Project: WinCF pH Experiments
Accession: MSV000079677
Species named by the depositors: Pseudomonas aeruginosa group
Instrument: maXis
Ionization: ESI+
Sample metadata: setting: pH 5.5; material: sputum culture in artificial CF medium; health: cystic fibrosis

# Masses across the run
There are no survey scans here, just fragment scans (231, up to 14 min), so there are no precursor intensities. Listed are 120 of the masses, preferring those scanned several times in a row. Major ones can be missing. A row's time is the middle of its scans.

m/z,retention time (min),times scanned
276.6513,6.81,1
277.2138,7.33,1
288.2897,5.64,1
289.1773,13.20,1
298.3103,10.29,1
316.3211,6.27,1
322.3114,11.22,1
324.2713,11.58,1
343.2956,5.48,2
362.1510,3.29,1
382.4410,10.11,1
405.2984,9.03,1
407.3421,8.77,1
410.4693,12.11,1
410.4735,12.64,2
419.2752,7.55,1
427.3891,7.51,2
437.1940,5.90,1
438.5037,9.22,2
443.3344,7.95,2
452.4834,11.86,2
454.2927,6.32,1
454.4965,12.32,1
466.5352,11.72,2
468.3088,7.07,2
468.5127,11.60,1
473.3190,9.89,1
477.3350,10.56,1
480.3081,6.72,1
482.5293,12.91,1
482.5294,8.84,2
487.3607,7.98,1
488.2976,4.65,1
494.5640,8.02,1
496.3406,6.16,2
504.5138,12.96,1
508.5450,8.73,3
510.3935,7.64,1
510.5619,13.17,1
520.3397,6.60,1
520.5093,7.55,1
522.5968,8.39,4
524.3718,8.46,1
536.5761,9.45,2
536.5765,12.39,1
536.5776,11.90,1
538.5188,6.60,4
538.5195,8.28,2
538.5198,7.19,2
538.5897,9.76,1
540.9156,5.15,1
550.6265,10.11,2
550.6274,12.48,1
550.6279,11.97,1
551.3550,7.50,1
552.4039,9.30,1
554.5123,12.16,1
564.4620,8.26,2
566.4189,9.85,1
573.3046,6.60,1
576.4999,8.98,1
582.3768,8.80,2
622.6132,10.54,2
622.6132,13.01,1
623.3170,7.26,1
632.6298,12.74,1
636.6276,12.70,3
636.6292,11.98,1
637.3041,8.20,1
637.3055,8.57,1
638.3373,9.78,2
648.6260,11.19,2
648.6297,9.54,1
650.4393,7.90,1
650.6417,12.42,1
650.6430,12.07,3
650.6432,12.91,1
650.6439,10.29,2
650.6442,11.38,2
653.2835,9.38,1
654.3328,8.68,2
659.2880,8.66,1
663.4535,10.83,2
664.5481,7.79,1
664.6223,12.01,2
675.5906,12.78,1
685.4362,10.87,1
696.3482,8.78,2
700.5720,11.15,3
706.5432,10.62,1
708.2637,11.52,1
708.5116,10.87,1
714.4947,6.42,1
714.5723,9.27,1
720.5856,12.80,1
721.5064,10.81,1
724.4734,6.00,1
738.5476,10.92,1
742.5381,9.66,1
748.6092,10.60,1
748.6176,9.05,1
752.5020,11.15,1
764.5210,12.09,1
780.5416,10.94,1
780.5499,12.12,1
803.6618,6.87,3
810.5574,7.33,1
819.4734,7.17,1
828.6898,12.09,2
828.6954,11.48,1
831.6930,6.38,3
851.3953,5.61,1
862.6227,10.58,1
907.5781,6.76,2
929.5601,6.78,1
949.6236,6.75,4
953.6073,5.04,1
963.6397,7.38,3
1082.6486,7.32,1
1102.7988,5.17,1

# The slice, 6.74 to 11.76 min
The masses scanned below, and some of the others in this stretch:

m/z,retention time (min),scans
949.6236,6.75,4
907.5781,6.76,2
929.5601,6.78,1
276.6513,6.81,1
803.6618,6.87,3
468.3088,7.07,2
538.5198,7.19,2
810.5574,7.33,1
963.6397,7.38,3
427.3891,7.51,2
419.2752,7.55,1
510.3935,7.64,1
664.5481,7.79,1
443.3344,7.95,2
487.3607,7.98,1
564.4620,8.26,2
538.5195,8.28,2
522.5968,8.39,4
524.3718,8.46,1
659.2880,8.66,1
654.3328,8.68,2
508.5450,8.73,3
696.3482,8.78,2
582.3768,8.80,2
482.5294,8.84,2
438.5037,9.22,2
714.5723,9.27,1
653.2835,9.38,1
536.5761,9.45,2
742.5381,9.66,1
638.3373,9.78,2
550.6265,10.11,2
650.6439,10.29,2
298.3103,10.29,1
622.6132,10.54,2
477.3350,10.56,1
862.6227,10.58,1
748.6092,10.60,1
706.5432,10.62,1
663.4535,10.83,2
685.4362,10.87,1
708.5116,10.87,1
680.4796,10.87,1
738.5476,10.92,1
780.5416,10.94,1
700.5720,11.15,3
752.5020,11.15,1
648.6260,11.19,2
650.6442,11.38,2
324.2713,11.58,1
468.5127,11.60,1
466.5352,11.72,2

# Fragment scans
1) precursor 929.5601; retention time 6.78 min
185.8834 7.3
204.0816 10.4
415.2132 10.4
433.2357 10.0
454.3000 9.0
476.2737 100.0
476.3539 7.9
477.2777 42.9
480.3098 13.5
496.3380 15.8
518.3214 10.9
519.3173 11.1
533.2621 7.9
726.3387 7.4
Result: Ion formula probably C42H88N2NaO14P2+. This ion alone may not settle the call. Estimated probability 0.86.
Assigned peaks: 204.0816 C15H10N+

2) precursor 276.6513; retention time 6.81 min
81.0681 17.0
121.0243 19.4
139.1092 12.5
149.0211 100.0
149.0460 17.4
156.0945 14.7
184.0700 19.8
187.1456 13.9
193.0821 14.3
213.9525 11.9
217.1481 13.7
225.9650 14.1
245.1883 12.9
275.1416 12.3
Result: No confident match or formula.

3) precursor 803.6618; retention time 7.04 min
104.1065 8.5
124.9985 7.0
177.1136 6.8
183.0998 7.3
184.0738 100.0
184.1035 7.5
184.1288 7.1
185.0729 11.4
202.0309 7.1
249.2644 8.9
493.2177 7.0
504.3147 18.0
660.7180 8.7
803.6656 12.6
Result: Ion C45H92N2O7P+, likely [M+NH4]+ of C45H88NO7P; structure open. Estimated probability 0.75. Likely class: Glycerophospholipids.
Assigned peaks: 803.6656 C45H92N2O7P+ (precursor) | 124.9985 C4HN2O3+ | 104.1065 C5H14NO+

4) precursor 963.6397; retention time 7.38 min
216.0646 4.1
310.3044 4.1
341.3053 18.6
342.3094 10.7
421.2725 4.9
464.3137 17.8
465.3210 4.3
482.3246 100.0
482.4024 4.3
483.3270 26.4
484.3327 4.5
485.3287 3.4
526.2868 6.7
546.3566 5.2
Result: Ion formula probably C46H97N2O14P2+. A better scan would help confirm this. Estimated probability 0.80.
Assigned peaks: 216.0646 C12H10NO3+

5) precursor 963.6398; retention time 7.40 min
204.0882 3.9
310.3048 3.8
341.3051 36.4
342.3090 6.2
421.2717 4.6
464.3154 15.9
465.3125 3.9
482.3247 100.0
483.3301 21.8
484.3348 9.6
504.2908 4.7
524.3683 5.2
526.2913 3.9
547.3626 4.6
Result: Ion formula probably C46H97N2O14P2+. A better scan would help confirm this. Estimated probability 0.82.
Assigned peaks: 341.3051 C21H41O3+

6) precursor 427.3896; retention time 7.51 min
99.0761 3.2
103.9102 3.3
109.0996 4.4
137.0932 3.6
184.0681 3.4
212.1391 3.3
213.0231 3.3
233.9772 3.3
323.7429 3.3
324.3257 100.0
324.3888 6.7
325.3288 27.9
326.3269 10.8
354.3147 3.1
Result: Ion C25H51N2O3+, likely [M+H]+ of C25H50N2O3; structure open. Estimated probability 0.87. Likely class: Carboxylic acids and derivatives.
Ranked candidates for C25H50N2O3 [M+H]+: carboxymethyl-dimethyl-[3-(octadecanoylamino)propyl]azanium, CCCCCCCCCCCCCCCCCC(=O)NCCC[N+](C)(C)CC(=O)[O-] (38%) | CC(C)CCCCCCCCCCCCCCC(=O)NCCC[N+](C)(C)CC(=O)[O-] (7%) | something else (55%)
Assigned peaks: 324.3257 C21H42NO+

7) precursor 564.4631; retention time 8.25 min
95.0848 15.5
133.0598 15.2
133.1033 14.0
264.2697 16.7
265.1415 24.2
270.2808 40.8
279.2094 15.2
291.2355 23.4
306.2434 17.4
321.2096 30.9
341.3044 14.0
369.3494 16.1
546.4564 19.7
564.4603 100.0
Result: Ion formula probably C34H62NO5+.

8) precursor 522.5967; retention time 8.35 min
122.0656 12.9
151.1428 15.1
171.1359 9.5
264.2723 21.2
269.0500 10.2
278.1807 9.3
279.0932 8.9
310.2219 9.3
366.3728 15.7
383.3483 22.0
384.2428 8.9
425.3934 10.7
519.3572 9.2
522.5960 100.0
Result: Ion formula probably C36H76N+. Much of the strong signal is not assigned to this ion.

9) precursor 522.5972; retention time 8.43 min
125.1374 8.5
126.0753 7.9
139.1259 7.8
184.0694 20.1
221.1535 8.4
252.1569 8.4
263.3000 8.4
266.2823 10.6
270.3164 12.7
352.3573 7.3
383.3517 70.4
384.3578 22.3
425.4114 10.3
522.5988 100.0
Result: Ion formula probably C36H76N+.

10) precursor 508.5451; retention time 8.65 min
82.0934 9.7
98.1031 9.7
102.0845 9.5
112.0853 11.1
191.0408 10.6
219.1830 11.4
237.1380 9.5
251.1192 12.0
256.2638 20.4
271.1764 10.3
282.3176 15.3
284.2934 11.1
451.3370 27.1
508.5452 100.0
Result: Ion formula probably C34H70NO+.

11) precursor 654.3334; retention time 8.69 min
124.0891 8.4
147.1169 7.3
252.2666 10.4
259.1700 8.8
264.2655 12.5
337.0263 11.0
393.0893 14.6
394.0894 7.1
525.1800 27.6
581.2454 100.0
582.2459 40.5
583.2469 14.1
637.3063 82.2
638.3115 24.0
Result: Neutral losses: NH3 to 637.3063. Fragments with one fitting formula: 147.1169 C11H15+.

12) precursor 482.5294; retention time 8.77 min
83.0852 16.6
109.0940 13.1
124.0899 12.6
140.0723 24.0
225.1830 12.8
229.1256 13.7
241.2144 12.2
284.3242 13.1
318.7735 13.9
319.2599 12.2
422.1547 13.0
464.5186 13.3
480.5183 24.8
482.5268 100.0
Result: Composition C32H68NO+; not identified further. A better scan would help confirm this. Much of the strong signal is not assigned to this ion.

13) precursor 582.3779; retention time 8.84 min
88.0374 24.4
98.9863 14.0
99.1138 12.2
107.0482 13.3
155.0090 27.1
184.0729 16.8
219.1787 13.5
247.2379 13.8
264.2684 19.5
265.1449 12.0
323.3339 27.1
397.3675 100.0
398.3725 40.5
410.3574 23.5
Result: A weak lead: LPS 22:0, C28H56NO9P, [M+H]+. Estimated probability 0.52.
Assigned peaks: 397.3675 C25H49O3+ | 265.1449 C15H21O4+ | 264.2684 C18H34N+ | 107.0482 C7H7O+

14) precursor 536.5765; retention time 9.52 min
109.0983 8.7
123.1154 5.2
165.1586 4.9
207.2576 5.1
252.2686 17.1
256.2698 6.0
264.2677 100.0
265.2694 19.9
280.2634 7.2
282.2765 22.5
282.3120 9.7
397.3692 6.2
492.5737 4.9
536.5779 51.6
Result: Ion formula probably C36H74NO+. Estimated probability 0.74.
Assigned peaks: 536.5779 C36H74NO+ (precursor) | 264.2677 C18H34N+ | 252.2686 C17H34N+

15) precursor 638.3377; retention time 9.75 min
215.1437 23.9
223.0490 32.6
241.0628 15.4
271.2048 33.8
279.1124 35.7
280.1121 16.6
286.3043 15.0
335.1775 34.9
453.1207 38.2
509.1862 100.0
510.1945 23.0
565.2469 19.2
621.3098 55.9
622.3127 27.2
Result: Ion formula probably C33H54NO7P2+. Estimated probability 0.67.
Assigned peaks: 621.3098 C33H51O7P2+ (NH3 lost) | 565.2469 C29H43O7P2+ (C4H11N lost) | 510.1945 C25H36O7P2+• | 509.1862 C25H35O7P2+ | 453.1207 C21H27O7P2+ | 280.1121 C21H14N+ | 271.2048 C19H27O+ | 241.0628 C11H14O4P+ | 223.0490 C4H17O6P2+ | 215.1437 C15H19O+

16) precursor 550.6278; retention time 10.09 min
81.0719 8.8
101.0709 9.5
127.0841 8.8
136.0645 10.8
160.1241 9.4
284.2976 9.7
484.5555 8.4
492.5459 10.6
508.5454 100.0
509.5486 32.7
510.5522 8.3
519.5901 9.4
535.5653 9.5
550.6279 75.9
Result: Ion formula probably C38H80N+. Much of the strong signal is not assigned to this ion.

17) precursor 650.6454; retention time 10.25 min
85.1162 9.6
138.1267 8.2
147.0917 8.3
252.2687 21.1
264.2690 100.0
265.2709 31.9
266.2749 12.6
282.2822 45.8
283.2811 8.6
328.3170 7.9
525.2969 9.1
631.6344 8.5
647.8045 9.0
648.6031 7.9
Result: Ion C42H84NO3+, likely [M+H]+ of C42H83NO3; structure open. Estimated probability 0.77. Likely class: Sphingolipids.
Assigned peaks: 264.2690 C18H34N+ | 252.2687 C17H34N+ | 138.1267 C9H16N+

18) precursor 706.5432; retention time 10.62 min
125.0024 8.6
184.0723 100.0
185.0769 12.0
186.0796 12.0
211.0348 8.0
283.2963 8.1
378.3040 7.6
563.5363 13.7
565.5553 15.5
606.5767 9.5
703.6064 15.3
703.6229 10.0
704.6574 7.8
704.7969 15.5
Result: Ion formula probably C38H77NO8P+. A better scan would help confirm this. Estimated probability 0.51.
Assigned peaks: 565.5553 C37H73O3+ | 563.5363 C37H71O3+

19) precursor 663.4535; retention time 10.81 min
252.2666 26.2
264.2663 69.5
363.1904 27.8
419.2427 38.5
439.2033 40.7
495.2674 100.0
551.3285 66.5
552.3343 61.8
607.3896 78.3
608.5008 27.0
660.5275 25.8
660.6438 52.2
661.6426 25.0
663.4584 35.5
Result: Tentatively Tris(2,4-di-tert-butylphenyl)phosphate, CC(C)(C)c1ccc(OP(=O)(Oc2ccc(C(C)(C)C)cc2C(C)(C)C)Oc2ccc(C(C)(C)C)cc2C(C)(C)C)c(C(C)(C)C)c1 (C42H63O4P, [M+H]+).

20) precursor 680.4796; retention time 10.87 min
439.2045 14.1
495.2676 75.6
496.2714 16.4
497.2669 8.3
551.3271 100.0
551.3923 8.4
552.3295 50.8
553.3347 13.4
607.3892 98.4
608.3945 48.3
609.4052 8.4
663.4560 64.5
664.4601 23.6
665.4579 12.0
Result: Comes out with scan 19, and the two masses fit one molecule, C42H63O4P, as [M+H]+ there and [M+NH4]+ here. Likely Tris(2,4-di-tert-butylphenyl)phosphate, CC(C)(C)c1ccc(OP(=O)(Oc2ccc(C(C)(C)C)cc2C(C)(C)C)Oc2ccc(C(C)(C)C)cc2C(C)(C)C)c(C(C)(C)C)c1 (C42H63O4P, [M+NH4]+). Estimated probability 0.81. Likely class: Organic phosphoric acids and derivatives.
Ranked candidates for C42H63O4P [M+NH4]+: Tris(2,4-di-tert-butylphenyl)phosphate, CC(C)(C)c1ccc(OP(=O)(Oc2ccc(C(C)(C)C)cc2C(C)(C)C)Oc2ccc(C(C)(C)C)cc2C(C)(C)C)c(C(C)(C)C)c1 (81%) | something else (19%)
Assigned peaks: 663.4560 C42H64O4P+ (NH3 lost) | 609.4052 C38H58O4P+ (C4H9N lost) | 607.3892 C38H56O4P+ (C4H11N lost) | 551.3271 C34H48O4P+ | 495.2676 C30H40O4P+ | 439.2045 C26H32O4P+

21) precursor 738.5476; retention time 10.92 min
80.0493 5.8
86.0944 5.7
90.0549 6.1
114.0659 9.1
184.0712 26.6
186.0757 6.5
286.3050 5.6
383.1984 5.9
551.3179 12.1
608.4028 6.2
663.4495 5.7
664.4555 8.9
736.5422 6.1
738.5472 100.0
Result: Fragments with one fitting formula: 90.0549 C3H8NO2+, 80.0493 C5H6N+.

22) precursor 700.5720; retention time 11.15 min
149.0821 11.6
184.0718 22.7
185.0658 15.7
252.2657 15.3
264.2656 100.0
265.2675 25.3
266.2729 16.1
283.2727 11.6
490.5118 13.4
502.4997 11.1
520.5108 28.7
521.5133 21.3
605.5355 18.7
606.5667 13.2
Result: Composition C40H78NO8+; not identified further.

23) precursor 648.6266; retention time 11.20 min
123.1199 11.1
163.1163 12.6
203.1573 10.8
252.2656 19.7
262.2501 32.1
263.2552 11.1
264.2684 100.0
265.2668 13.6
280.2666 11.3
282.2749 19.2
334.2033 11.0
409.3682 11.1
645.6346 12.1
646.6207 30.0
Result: Ion C42H82NO3+, likely [M+H]+ of C42H81NO3; structure open. Much of the strong signal is not assigned to this ion.

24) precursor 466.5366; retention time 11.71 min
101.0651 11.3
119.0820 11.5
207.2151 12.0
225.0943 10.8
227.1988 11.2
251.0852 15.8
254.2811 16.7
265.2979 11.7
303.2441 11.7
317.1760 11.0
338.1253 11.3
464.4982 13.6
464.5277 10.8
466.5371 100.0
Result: Ion formula probably C32H68N+. A better scan would help confirm this. Much of the strong signal is not assigned to this ion.

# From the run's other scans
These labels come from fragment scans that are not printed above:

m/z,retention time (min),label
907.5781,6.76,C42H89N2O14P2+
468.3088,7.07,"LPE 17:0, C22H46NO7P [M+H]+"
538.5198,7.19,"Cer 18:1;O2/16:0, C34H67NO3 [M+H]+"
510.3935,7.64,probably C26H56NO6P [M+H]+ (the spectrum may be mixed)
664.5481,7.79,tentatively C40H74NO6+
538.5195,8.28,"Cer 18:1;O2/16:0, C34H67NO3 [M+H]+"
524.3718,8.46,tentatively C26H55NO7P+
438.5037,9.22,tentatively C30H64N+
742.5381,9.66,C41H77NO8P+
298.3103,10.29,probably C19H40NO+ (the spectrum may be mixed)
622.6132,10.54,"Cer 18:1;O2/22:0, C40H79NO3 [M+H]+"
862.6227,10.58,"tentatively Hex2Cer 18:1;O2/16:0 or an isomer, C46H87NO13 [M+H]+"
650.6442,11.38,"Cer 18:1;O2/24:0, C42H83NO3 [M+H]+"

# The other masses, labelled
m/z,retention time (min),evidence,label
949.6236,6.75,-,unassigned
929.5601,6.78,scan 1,tentatively C42H88N2NaO14P2+
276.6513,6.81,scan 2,unassigned
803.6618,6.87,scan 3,probably C45H88NO7P [M+NH4]+
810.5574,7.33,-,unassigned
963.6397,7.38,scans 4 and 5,tentatively C46H97N2O14P2+
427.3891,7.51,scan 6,probably C25H50N2O3 [M+H]+
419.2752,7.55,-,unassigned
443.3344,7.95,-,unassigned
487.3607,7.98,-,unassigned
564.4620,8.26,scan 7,tentatively C34H62NO5+
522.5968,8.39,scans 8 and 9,tentatively C36H76N+ (the spectrum may be mixed)
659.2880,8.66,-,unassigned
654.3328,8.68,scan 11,unassigned
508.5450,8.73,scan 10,tentatively C34H70NO+
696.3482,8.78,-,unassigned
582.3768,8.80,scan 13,"tentatively LPS 22:0, C28H56NO9P [M+H]+"
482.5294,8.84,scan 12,probably C32H68NO+ (the spectrum may be mixed)
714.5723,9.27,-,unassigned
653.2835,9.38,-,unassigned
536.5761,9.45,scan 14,tentatively C36H74NO+
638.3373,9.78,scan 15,tentatively C33H54NO7P2+
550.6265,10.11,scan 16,tentatively C38H80N+ (the spectrum may be mixed)
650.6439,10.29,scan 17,probably C42H83NO3 [M+H]+
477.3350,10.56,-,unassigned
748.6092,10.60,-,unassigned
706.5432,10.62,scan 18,tentatively C38H77NO8P+
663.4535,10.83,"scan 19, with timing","probably [M+H]+ of the molecule that gives 680.4796 (likely Tris(2,4-di-tert-butylphenyl)phosphate), usually a lab contaminant"
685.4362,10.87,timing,"probably [M+Na]+ of the molecule that gives 680.4796 (likely Tris(2,4-di-tert-butylphenyl)phosphate), usually a lab contaminant"
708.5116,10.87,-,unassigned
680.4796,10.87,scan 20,"likely Tris(2,4-di-tert-butylphenyl)phosphate, C42H63O4P [M+NH4]+, usually a lab contaminant"
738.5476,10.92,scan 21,unassigned
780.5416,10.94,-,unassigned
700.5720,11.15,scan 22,probably C40H78NO8+
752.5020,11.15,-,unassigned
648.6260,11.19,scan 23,probably C42H81NO3 [M+H]+ (the spectrum may be mixed)
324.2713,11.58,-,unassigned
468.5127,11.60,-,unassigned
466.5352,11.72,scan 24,tentatively C32H68N+ (the spectrum may be mixed)

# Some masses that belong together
- At 10.87 min, 3 masses probably come from one molecule, likely Tris(2,4-di-tert-butylphenyl)phosphate (C42H63O4P), usually a lab contaminant: 680.4796 [M+NH4]+, 663.4535 [M+H]+ and 685.4362 [M+Na]+.